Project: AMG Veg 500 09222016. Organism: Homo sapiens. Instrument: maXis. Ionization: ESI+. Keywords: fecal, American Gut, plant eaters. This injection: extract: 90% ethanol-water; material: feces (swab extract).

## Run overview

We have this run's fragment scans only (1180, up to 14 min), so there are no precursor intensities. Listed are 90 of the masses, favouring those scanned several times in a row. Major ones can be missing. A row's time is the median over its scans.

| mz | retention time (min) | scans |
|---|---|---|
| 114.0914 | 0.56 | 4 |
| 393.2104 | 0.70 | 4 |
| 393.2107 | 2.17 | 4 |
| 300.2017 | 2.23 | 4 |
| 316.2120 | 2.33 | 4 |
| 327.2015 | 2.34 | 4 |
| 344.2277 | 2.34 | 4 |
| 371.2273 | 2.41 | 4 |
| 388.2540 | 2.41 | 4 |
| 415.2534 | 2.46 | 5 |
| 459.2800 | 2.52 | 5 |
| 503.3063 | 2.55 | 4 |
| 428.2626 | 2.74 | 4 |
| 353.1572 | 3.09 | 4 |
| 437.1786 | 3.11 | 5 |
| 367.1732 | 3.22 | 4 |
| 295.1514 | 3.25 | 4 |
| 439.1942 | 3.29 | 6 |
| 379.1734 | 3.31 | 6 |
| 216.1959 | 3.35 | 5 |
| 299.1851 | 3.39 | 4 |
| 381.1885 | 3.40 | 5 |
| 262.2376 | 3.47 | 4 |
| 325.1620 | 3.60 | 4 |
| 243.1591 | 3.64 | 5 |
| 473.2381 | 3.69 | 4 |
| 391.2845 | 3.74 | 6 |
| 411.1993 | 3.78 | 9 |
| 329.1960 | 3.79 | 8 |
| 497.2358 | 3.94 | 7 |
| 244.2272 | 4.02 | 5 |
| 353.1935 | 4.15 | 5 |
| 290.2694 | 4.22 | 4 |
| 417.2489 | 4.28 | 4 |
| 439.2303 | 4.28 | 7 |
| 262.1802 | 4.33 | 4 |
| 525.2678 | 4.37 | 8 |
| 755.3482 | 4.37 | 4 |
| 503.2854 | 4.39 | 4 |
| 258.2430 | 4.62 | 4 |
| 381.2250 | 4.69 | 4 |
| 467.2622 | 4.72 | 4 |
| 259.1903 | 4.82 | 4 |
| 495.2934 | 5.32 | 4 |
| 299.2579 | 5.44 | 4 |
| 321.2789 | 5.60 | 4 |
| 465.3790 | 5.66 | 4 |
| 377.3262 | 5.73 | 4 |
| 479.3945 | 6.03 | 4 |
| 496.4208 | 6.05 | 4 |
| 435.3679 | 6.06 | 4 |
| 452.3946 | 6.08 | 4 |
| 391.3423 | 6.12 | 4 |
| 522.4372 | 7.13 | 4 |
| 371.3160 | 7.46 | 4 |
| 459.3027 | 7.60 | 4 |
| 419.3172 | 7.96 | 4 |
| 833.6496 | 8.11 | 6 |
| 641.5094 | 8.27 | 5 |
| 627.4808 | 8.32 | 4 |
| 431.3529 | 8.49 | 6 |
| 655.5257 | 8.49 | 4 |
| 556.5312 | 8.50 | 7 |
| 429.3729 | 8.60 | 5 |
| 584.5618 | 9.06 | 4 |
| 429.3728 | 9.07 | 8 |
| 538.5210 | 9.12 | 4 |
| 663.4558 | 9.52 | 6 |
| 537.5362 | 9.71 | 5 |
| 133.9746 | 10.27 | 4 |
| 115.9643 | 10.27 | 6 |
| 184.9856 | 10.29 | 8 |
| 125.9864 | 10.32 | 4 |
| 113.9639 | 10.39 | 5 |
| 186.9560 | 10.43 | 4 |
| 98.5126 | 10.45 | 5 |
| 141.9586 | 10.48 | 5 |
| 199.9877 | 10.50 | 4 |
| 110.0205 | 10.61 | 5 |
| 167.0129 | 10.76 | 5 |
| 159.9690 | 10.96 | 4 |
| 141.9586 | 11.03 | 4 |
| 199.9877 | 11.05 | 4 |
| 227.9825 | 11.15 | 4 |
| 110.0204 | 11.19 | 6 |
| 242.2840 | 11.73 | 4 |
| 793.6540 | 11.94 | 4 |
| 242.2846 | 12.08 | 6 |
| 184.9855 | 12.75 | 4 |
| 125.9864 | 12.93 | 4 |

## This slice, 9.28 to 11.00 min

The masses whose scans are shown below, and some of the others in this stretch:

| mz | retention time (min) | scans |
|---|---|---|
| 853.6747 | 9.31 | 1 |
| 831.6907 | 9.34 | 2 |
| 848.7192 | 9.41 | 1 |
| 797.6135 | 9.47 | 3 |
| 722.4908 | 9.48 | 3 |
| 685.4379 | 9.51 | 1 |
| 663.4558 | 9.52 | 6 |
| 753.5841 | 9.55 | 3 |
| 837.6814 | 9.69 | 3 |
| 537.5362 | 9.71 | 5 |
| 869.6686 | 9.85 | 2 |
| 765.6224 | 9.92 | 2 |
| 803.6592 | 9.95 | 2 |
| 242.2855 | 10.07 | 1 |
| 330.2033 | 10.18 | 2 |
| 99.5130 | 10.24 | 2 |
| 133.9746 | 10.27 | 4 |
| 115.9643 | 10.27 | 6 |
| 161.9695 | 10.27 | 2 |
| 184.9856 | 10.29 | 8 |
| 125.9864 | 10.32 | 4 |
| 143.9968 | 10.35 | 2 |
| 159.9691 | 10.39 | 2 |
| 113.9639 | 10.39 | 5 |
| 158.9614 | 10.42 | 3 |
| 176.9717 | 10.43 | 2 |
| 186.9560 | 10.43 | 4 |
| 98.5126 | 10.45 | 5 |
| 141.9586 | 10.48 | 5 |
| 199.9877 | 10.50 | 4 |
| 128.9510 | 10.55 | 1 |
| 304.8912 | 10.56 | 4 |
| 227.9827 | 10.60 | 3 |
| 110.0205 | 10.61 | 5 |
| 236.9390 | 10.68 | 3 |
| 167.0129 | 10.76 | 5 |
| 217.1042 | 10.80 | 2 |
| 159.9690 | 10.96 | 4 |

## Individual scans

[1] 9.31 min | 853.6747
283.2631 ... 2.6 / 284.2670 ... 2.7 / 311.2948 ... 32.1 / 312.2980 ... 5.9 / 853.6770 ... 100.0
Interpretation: [M+Na]+ of C48H94O10; a weak lead is CCCCCCCCCCCCCCCCCC(=O)OCCOCCOCCOCCOCCOCCOCCOC(=O)CCCCCCCCCCCCCCC or something close to it. This ion alone may not settle the call. Estimated probability 0.57.
Peak formulas, by exact mass:
  283.2631 = C18H35O2+
  311.2948 = C20H39O2+

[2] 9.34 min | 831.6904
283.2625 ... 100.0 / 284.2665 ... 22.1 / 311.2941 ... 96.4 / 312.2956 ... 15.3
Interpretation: Elutes with scan 1, and the two masses fit one molecule, C48H94O10, as [M+Na]+ there and [M+H]+ here. That would make the ion C48H95O10+.
Peak formulas, by exact mass:
  283.2625 = C18H35O2+
  311.2941 = C20H39O2+

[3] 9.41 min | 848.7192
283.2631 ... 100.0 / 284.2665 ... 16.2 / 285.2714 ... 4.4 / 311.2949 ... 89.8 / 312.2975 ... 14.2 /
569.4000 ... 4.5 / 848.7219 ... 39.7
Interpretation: [M+NH4]+ of C48H94O10; a weak lead is CCCCCCCCCCCCCCCCCC(=O)OCCOCCOCCOCCOCCOCCOCCOC(=O)CCCCCCCCCCCCCCC or something close to it. Estimated probability 0.53. Likely class: Glycerolipids.
Peak formulas, by exact mass:
  283.2631 = C18H35O2+
  311.2949 = C20H39O2+
  848.7219 = C48H98NO10+ precursor
Candidates for C48H94O10 [M+NH4]+, with the chance of each:
  0.44 CCCCCCCCCCCCCCCCCC(=O)OCCOCCOCCOCCOCCOCCOCCOC(=O)CCCCCCCCCCCCCCC
  0.56 not listed

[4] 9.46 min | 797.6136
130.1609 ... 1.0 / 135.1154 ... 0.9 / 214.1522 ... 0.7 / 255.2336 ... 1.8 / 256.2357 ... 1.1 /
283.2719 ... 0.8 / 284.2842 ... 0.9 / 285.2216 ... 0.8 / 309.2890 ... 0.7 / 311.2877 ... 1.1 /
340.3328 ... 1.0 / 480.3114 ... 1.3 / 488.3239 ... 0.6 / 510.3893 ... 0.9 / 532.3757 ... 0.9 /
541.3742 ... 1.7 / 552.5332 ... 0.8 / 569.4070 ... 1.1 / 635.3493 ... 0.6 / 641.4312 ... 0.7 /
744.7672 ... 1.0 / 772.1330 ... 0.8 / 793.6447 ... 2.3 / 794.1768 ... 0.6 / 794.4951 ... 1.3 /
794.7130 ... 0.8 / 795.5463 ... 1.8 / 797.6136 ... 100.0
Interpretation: Ion formula probably C44H86NaO10+. This ion alone may not settle the call.

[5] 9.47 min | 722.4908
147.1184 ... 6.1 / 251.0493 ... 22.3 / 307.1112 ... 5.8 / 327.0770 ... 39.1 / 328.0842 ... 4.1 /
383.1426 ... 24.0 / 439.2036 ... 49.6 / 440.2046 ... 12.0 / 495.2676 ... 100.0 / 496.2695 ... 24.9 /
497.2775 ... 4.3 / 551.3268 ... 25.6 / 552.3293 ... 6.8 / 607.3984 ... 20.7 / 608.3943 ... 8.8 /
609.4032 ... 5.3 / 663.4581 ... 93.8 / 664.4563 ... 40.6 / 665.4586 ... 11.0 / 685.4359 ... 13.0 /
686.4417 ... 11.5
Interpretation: Ion formula probably C44H69NO5P+. Estimated probability 0.58.
Peak formulas, by exact mass:
  327.0770 = C18H16O4P+
  439.2036 = C26H32O4P+
  495.2676 = C30H40O4P+
  551.3268 = C34H48O4P+
  663.4581 = C42H64O4P+ loss of C2H5NO

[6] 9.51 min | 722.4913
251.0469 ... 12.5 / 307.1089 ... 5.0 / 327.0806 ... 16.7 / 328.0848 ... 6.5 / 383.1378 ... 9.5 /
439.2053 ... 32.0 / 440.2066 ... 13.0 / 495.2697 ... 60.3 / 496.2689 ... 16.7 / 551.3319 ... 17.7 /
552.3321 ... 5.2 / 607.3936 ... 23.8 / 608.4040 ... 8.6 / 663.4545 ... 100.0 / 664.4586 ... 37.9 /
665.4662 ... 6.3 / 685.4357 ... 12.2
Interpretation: Ion formula probably C44H69NO5P+. Estimated probability 0.58.
Peak formulas, by exact mass:
  251.0469 = C12H12O4P+
  307.1089 = C16H20O4P+
  439.2053 = C26H32O4P+
  551.3319 = C34H48O4P+
  607.3936 = C38H56O4P+
  663.4545 = C42H64O4P+ loss of C2H5NO
  665.4662 = C42H66O4P+ loss of C2H3NO

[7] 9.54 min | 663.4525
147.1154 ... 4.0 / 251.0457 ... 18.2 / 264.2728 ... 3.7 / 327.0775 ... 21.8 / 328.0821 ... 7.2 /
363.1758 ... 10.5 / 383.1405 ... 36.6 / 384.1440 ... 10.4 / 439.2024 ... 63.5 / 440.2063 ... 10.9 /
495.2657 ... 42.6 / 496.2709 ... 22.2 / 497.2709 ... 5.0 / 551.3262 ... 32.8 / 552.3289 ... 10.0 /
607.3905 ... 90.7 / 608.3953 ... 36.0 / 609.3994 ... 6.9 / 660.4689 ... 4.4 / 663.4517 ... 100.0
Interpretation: Level 3: C42H63O4P | [M+H]+ | Tris(2,4-di-tert-butylphenyl)phosphate or isomer | C(C)(C)(C)c1ccc(OP(=O)(Oc2ccc(C(C)(C)C)cc2C(C)(C)C)Oc2ccc(C(C)(C)C)cc2C(C)(C)C)c(C(C)(C)C)c1.
Peak formulas, by exact mass:
  327.0775 = C18H16O4P+
  383.1405 = C22H24O4P+
  439.2024 = C26H32O4P+
  495.2657 = C30H40O4P+
  551.3262 = C34H48O4P+
  607.3905 = C38H56O4P+ loss of C4H8
  663.4517 = C42H64O4P+ precursor

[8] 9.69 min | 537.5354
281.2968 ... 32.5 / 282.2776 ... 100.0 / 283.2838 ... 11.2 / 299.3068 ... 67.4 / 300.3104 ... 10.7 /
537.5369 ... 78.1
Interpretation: Ion formula probably C34H69N2O2+. This scan alone may not settle the call.

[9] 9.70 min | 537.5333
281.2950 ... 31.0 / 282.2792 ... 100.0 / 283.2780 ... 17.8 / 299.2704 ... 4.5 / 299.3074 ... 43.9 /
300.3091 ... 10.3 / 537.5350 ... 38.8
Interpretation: [M+H]+ of C34H68N2O2; a weak lead is N-[2-(hexadecanoylamino)ethyl]hexadecanamide, CCCCCCCCCCCCCCCC(=O)NCCNC(=O)CCCCCCCCCCCCCCC or something close to it. Estimated probability 0.67. Likely class: Fatty Acyls.
Peak formulas, by exact mass:
  281.2950 = C18H37N2+
  282.2792 = C18H36NO+
  299.2704 = C17H35N2O2+
  299.3074 = C18H39N2O+
  537.5350 = C34H69N2O2+ precursor

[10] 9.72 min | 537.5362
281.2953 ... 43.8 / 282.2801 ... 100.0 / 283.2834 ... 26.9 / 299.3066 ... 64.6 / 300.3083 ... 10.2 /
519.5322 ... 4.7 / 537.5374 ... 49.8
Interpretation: [M+H]+ of C34H68N2O2; a weak lead is N-[2-(hexadecanoylamino)ethyl]hexadecanamide, CCCCCCCCCCCCCCCC(=O)NCCNC(=O)CCCCCCCCCCCCCCC or something close to it. Estimated probability 0.67. Likely class: Fatty Acyls.
Peak formulas, by exact mass:
  281.2953 = C18H37N2+
  282.2801 = C18H36NO+
  299.3066 = C18H39N2O+
  537.5374 = C34H69N2O2+ precursor

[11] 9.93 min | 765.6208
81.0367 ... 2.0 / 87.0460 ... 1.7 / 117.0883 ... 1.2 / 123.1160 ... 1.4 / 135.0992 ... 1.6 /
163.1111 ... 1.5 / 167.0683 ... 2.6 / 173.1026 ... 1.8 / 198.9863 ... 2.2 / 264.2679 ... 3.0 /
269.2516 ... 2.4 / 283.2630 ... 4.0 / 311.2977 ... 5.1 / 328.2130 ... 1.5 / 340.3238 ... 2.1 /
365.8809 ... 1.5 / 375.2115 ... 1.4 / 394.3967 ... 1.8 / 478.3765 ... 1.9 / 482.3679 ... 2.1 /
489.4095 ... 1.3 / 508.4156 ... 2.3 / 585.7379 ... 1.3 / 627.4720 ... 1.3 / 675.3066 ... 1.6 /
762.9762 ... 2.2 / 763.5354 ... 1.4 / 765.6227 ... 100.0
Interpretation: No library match. Formula: undetermined. Fragments with one fitting formula: 173.1026 C6H13N4O2+, 123.1160 C9H15+.

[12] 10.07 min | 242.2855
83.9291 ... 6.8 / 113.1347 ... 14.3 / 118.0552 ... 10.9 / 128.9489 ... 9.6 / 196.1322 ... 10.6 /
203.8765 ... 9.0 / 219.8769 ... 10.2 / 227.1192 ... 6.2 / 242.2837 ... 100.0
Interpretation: Ion formula probably C16H36N+. This scan alone may not settle the call.

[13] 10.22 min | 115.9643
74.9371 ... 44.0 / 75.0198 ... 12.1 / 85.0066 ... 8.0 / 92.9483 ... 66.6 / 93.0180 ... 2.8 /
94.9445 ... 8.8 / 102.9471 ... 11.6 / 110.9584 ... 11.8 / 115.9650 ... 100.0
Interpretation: Reads as inorganic or metal-containing ion. Estimated probability 0.80.

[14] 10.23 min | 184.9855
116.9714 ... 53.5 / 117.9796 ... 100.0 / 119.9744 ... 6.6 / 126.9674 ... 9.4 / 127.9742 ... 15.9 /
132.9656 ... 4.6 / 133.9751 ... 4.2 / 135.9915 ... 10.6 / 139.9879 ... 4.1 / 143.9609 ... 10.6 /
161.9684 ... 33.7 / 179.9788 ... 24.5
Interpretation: Reads as inorganic or metal-containing ion. Estimated probability 0.80.

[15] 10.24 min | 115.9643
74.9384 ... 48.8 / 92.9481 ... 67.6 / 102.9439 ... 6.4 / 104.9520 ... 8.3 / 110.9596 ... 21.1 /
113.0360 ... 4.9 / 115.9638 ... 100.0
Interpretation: Reads as inorganic or metal-containing ion. Estimated probability 0.80.

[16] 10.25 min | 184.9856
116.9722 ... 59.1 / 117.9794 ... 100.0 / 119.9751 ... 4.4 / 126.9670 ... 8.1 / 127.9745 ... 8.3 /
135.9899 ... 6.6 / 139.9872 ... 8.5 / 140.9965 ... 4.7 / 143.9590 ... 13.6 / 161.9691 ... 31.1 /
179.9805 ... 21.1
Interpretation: Reads as inorganic or metal-containing ion. Estimated probability 0.80.

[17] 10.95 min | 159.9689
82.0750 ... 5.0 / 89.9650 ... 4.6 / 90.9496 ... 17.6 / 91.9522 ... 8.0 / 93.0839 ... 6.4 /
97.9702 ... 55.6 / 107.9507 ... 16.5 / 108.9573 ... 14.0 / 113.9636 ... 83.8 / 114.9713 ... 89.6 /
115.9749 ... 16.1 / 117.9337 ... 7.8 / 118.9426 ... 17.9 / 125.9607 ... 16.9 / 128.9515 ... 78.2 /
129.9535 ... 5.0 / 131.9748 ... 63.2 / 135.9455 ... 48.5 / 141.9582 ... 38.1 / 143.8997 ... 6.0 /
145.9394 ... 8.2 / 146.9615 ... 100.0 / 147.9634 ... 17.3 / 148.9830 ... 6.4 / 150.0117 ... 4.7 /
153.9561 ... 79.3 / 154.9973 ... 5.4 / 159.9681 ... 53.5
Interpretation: Reads as inorganic or metal-containing ion. Estimated probability 0.80.

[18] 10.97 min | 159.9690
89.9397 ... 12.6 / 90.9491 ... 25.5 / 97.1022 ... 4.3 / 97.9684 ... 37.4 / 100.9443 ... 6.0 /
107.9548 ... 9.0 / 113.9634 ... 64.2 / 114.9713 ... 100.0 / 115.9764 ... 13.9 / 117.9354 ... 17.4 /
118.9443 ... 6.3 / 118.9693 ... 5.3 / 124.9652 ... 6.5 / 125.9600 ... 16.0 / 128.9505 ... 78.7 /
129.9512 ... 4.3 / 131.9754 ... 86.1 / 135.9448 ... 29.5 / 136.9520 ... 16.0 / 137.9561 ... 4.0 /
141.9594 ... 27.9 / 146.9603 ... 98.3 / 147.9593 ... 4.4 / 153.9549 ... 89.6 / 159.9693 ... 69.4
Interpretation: Reads as inorganic or metal-containing ion. Estimated probability 0.80.

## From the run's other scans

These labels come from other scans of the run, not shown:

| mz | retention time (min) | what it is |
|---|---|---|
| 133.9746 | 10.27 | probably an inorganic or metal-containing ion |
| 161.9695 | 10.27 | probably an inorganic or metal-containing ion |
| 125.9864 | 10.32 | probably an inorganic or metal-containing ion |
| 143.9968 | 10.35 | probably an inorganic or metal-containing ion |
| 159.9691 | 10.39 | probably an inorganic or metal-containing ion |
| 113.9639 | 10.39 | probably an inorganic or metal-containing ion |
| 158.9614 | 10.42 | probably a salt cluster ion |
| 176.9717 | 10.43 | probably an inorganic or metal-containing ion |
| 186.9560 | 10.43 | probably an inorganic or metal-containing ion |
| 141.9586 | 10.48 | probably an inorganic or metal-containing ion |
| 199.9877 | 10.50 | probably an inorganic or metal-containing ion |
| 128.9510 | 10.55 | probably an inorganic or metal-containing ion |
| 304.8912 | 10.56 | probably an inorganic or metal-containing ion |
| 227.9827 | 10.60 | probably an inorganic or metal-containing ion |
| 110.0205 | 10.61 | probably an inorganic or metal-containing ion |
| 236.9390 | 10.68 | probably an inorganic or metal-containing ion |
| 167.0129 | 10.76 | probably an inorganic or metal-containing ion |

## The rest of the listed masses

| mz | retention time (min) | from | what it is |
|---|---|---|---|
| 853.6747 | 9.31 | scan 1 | tentatively CCCCCCCCCCCCCCCCCC(=O)OCCOCCOCCOCCOCCOCCOCCOC(=O)CCCCCCCCCCCCCCC or an isomer, C48H94O10 [M+Na]+, usually a lab contaminant |
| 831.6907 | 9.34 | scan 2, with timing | probably [M+H]+ of the molecule that gives 848.7192 (C48H94O10), usually a lab contaminant |
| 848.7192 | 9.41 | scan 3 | tentatively CCCCCCCCCCCCCCCCCC(=O)OCCOCCOCCOCCOCCOCCOCCOC(=O)CCCCCCCCCCCCCCC or an isomer, C48H94O10 [M+NH4]+, usually a lab contaminant |
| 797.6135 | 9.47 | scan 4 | tentatively C44H86NaO10+ |
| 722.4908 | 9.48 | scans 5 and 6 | tentatively C44H69NO5P+ |
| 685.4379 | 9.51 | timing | probably [M+Na]+ of the molecule that gives 663.4558 (tentatively Tris(2,4-di-tert-butylphenyl)phosphate or an isomer), usually a lab contaminant |
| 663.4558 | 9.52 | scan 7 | tentatively Tris(2,4-di-tert-butylphenyl)phosphate or an isomer, C42H63O4P [M+H]+, usually a lab contaminant |
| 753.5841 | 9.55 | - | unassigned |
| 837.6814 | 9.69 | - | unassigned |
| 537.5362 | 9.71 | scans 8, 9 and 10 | tentatively N-[2-(hexadecanoylamino)ethyl]hexadecanamide or an isomer, C34H68N2O2 [M+H]+, usually a lab contaminant |
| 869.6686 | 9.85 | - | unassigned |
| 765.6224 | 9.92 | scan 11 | unassigned |
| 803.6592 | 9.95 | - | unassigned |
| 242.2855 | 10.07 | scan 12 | tentatively C16H36N+ |
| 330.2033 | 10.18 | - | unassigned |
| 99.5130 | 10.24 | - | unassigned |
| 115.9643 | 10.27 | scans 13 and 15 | probably an inorganic or metal-containing ion |
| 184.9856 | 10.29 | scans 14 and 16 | probably an inorganic or metal-containing ion |
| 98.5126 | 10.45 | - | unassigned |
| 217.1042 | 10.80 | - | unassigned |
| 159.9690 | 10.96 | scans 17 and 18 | probably an inorganic or metal-containing ion |

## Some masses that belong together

- At 9.41 min, 2 masses probably come from one molecule, tentatively CCCCCCCCCCCCCCCCCC(=O)OCCOCCOCCOCCOCCOCCOCCOC(=O)CCCCCCCCCCCCCCC or an isomer (C48H94O10), usually a lab contaminant: 848.7192 [M+NH4]+ and 831.6907 [M+H]+.
- At 9.52 min, 2 masses probably come from one molecule, tentatively Tris(2,4-di-tert-butylphenyl)phosphate or an isomer (C42H63O4P), usually a lab contaminant: 663.4558 [M+H]+ and 685.4379 [M+Na]+.